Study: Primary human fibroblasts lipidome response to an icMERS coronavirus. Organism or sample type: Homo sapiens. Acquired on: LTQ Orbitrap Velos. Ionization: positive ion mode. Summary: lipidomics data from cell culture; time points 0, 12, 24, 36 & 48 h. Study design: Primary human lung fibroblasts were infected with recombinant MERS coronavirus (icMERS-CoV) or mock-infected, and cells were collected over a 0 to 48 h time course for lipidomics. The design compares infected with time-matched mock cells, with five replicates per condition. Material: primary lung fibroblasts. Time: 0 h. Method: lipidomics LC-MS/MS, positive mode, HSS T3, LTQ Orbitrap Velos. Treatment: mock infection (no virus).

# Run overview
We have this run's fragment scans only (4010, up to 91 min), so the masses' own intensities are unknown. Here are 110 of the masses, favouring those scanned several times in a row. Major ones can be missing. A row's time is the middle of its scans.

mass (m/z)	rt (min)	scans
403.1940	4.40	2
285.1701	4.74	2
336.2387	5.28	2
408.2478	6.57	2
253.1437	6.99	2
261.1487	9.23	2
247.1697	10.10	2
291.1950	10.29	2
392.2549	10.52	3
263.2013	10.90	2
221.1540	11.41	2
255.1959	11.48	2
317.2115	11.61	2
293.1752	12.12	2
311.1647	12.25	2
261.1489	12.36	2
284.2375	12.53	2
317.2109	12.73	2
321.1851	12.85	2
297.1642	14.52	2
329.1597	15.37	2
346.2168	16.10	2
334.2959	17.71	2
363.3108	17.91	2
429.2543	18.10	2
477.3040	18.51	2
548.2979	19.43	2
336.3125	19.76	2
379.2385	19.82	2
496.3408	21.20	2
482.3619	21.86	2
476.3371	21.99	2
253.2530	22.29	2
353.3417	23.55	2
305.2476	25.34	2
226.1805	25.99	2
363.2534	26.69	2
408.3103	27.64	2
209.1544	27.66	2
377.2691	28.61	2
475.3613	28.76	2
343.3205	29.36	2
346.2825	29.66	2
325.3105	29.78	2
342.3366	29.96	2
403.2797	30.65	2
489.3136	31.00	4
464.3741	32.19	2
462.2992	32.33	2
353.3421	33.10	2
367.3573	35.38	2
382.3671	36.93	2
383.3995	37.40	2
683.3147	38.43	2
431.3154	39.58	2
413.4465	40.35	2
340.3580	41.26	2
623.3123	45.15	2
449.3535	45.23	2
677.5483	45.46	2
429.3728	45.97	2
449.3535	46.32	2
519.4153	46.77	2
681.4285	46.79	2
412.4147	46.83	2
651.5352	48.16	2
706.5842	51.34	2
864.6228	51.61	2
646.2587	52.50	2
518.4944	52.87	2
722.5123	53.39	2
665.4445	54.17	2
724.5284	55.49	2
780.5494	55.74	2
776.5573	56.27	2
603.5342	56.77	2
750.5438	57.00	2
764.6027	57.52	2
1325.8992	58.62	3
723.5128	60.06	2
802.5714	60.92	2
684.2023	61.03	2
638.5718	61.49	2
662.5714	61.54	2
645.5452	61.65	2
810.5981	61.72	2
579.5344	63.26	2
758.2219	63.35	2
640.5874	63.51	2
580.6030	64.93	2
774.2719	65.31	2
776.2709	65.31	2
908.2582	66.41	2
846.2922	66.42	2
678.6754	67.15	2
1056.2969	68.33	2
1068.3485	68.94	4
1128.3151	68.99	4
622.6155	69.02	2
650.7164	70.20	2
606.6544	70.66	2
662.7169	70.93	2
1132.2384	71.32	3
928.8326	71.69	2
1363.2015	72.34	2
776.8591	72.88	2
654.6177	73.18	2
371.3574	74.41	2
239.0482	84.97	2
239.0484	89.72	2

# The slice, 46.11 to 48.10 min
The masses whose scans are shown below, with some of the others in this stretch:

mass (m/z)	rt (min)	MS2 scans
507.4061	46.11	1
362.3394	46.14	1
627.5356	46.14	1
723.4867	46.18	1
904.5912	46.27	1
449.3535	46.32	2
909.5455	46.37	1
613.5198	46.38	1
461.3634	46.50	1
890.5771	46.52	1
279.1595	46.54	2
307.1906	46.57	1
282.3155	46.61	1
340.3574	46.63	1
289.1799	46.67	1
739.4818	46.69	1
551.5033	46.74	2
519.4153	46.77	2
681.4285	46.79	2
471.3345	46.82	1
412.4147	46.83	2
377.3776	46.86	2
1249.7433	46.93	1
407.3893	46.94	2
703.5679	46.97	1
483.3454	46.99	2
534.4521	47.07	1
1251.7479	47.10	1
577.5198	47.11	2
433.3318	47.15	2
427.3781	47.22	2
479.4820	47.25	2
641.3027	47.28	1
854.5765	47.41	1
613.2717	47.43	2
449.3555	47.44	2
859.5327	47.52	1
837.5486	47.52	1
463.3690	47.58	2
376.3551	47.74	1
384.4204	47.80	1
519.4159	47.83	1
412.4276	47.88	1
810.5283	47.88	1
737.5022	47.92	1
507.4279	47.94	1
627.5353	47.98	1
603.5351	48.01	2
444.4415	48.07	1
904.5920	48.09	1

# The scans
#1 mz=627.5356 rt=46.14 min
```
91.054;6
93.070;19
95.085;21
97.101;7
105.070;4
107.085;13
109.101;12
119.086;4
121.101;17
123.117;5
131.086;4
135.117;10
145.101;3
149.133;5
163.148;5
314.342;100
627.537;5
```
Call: Ion formula probably C41H71O4+. Some main peaks are unassigned, so the spectrum may be mixed.

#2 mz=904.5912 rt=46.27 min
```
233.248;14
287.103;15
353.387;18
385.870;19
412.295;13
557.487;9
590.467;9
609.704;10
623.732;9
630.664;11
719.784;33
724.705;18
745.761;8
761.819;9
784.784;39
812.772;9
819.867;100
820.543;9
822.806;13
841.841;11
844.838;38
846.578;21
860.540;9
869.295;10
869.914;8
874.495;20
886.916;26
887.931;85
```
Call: Ion formula probably C47H87NO13P+. Some main peaks are unassigned, so the spectrum may be mixed.

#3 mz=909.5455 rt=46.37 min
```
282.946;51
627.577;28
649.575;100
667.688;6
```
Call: Ion C47H83NaO13P+, likely [M+Na]+ of C47H83O13P; structure open. A better scan would help confirm this. Estimated probability 0.71.
Peak formulas, by exact mass:
  m/z 282.946 C4H5NaO11P+

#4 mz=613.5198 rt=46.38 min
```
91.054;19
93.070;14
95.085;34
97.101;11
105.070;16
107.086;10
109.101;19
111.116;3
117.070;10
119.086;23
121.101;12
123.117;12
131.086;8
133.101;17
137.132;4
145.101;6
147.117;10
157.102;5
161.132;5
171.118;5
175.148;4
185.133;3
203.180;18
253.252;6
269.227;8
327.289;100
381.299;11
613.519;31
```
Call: Ion formula probably C40H69O4+.
Peak formulas, by exact mass:
  m/z 91.054 C7H7+
  m/z 93.070 C7H9+
  m/z 95.085 C7H11+
  m/z 97.101 C7H13+
  m/z 105.070 C8H9+
  m/z 107.086 C8H11+
  m/z 109.101 C8H13+
  m/z 117.070 C9H9+
  m/z 119.086 C9H11+
  m/z 121.101 C9H13+
  m/z 123.117 C9H15+
  m/z 131.086 C10H11+
  m/z 133.101 C10H13+
  m/z 137.132 C10H17+
  m/z 145.101 C11H13+
  m/z 147.117 C11H15+
  m/z 157.102 C12H13+
  m/z 161.132 C12H17+
  m/z 171.118 C13H15+
  m/z 175.148 C13H19+
  m/z 203.180 C15H23+
  m/z 253.252 C17H33O+
  m/z 269.227 C20H29+
  m/z 327.289 C20H39O3+
  m/z 381.299 C23H41O4+
  m/z 613.519 C40H69O4+ precursor

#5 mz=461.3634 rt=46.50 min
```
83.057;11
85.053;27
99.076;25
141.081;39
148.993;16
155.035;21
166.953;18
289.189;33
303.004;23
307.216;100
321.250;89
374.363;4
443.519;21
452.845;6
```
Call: Ion formula probably C29H49O4+. A better scan would help confirm this. Some main peaks are unassigned, so the spectrum may be mixed.

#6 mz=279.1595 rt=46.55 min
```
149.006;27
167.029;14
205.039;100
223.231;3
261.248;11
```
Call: Composition C16H23O4+; not identified further. A better scan would help confirm this. Some main peaks are unassigned, so the spectrum may be mixed.

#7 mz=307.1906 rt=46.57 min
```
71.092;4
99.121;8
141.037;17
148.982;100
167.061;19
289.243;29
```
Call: Ion formula probably C18H27O4+. A better scan would help confirm this. Some main peaks are unassigned, so the spectrum may be mixed.

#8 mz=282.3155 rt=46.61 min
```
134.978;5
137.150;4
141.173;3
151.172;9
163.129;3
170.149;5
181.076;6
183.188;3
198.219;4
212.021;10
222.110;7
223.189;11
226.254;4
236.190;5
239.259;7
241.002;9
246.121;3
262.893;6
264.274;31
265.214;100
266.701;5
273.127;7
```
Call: Ion formula probably C19H40N+. A better scan would help confirm this. Some main peaks are unassigned, so the spectrum may be mixed.

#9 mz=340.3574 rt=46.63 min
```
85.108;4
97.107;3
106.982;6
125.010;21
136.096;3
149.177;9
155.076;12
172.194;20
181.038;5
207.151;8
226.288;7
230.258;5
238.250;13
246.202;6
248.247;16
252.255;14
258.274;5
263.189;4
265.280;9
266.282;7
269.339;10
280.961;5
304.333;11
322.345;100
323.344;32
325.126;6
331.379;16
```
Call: Ion formula probably C22H46NO+. Some main peaks are unassigned, so the spectrum may be mixed.

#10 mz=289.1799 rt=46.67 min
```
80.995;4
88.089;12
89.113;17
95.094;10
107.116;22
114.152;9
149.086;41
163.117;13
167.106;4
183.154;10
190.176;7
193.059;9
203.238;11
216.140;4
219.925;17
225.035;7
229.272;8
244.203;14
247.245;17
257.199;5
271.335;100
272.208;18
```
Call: Ion formula probably C18H25O3+. A better scan would help confirm this. Some main peaks are unassigned, so the spectrum may be mixed.

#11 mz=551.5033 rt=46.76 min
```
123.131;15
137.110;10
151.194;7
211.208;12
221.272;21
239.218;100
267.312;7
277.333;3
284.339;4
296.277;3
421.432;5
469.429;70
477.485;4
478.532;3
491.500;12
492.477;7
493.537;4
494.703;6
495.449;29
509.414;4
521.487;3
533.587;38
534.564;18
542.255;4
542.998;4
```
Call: Composition C35H67O4+; not identified further. A better scan would help confirm this. Some main peaks are unassigned, so the spectrum may be mixed.

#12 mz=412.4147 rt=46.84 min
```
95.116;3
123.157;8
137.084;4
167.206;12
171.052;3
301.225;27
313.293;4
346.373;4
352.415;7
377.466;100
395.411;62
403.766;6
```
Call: Ion formula probably C26H54NO2+. Some main peaks are unassigned, so the spectrum may be mixed.

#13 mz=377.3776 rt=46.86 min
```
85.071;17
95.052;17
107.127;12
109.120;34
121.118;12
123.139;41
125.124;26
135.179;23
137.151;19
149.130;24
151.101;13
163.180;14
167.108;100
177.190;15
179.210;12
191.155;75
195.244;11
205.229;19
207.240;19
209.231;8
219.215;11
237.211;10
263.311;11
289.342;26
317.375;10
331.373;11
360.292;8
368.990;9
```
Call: Ion formula probably C26H49O+. A better scan would help confirm this. Some main peaks are unassigned, so the spectrum may be mixed.

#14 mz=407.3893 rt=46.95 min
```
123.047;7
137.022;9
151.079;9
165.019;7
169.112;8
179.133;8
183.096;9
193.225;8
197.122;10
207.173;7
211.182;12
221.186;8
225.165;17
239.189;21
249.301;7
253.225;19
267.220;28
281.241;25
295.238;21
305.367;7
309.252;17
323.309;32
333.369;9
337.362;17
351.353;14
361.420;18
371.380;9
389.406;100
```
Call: Composition C27H51O2+; not identified further. A better scan would help confirm this. Some main peaks are unassigned, so the spectrum may be mixed.

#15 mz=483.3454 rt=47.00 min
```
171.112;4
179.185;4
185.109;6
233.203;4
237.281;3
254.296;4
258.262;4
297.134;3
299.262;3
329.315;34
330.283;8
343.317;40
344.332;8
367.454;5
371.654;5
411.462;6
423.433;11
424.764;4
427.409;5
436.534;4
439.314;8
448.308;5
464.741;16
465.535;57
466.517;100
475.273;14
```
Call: Composition C29H48NaO4+; not identified further. A better scan would help confirm this.

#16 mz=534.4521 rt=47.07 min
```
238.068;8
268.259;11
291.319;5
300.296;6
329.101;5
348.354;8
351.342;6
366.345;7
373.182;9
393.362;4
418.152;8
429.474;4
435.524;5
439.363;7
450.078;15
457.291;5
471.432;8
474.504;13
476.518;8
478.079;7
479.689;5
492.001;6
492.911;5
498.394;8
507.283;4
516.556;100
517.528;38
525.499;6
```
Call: Ion formula probably C33H60NO4+. A better scan would help confirm this. Some main peaks are unassigned, so the spectrum may be mixed.

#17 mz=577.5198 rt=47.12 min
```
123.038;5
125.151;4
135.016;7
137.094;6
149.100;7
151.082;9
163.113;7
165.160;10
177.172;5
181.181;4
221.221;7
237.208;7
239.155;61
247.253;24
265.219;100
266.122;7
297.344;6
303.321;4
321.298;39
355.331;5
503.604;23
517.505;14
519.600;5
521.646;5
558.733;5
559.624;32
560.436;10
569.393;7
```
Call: Composition C37H69O4+; not identified further. A better scan would help confirm this. Some main peaks are unassigned, so the spectrum may be mixed.

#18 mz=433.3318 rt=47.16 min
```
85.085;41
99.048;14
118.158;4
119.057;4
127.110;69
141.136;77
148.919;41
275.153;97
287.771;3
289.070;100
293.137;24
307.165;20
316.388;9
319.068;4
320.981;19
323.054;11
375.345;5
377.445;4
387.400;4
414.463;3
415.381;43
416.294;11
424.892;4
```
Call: Ion formula probably C27H45O4+. A better scan would help confirm this. Some main peaks are unassigned, so the spectrum may be mixed.

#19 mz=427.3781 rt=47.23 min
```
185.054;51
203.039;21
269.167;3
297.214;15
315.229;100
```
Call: Composition C26H51O4+; not identified further. A better scan would help confirm this. Some main peaks are unassigned, so the spectrum may be mixed.

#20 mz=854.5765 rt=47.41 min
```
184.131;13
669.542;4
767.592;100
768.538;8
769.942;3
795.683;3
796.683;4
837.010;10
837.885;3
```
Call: Ion formula probably C43H85NO13P+. Another ion of the same compound would help confirm this.

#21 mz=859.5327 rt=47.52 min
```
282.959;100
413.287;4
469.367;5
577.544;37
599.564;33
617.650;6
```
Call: Ion formula probably C43H81NaO13P+. A better scan would help confirm this.

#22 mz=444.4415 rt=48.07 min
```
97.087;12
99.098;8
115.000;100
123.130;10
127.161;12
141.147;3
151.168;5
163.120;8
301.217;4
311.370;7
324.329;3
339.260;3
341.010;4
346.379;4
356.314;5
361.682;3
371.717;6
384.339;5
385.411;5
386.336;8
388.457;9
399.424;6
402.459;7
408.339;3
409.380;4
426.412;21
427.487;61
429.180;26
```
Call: Ion formula probably C27H58NO3+. Some main peaks are unassigned, so the spectrum may be mixed.

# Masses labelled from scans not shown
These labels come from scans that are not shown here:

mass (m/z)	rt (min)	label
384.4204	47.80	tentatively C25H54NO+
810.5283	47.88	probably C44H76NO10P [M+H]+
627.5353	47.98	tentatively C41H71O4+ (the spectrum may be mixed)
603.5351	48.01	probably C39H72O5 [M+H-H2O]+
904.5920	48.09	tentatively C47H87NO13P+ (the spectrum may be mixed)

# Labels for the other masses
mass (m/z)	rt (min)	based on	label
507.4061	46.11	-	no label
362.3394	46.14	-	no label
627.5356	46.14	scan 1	tentatively C41H71O4+ (the spectrum may be mixed)
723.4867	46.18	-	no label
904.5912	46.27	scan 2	tentatively C47H87NO13P+ (the spectrum may be mixed)
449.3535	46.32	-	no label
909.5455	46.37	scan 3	probably C47H83O13P [M+Na]+
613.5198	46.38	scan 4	tentatively C40H69O4+
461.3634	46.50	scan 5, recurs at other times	tentatively C29H49O4+ (the spectrum may be mixed) (perhaps background, or a peak's tail)
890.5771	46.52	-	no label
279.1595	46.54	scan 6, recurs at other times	probably C16H23O4+ (the spectrum may be mixed) (perhaps background, or a peak's tail)
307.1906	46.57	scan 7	tentatively C18H27O4+ (the spectrum may be mixed)
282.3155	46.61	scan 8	tentatively C19H40N+ (the spectrum may be mixed)
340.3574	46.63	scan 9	tentatively C22H46NO+ (the spectrum may be mixed)
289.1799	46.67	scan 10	tentatively C18H25O3+ (the spectrum may be mixed)
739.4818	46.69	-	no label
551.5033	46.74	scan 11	probably C35H67O4+ (the spectrum may be mixed)
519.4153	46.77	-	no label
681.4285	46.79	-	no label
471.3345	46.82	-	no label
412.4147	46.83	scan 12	tentatively C26H54NO2+ (the spectrum may be mixed)
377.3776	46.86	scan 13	tentatively C26H49O+ (the spectrum may be mixed)
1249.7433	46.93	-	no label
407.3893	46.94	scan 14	probably C27H51O2+ (the spectrum may be mixed)
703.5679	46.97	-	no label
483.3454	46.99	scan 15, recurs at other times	probably C29H48NaO4+ (perhaps background, or a peak's tail)
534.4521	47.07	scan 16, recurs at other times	tentatively C33H60NO4+ (the spectrum may be mixed) (perhaps background, or a peak's tail)
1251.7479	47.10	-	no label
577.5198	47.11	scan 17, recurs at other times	probably C37H69O4+ (the spectrum may be mixed) (perhaps background, or a peak's tail)
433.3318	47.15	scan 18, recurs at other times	tentatively C27H45O4+ (the spectrum may be mixed) (perhaps background, or a peak's tail)
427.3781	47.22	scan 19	probably C26H51O4+ (the spectrum may be mixed)
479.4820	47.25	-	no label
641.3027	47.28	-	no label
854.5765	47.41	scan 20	tentatively C43H85NO13P+
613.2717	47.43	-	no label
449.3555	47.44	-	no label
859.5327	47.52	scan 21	tentatively C43H81NaO13P+
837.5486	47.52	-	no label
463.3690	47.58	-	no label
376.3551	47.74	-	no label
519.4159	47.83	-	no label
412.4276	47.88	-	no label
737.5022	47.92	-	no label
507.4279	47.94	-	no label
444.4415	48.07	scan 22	tentatively C27H58NO3+ (the spectrum may be mixed)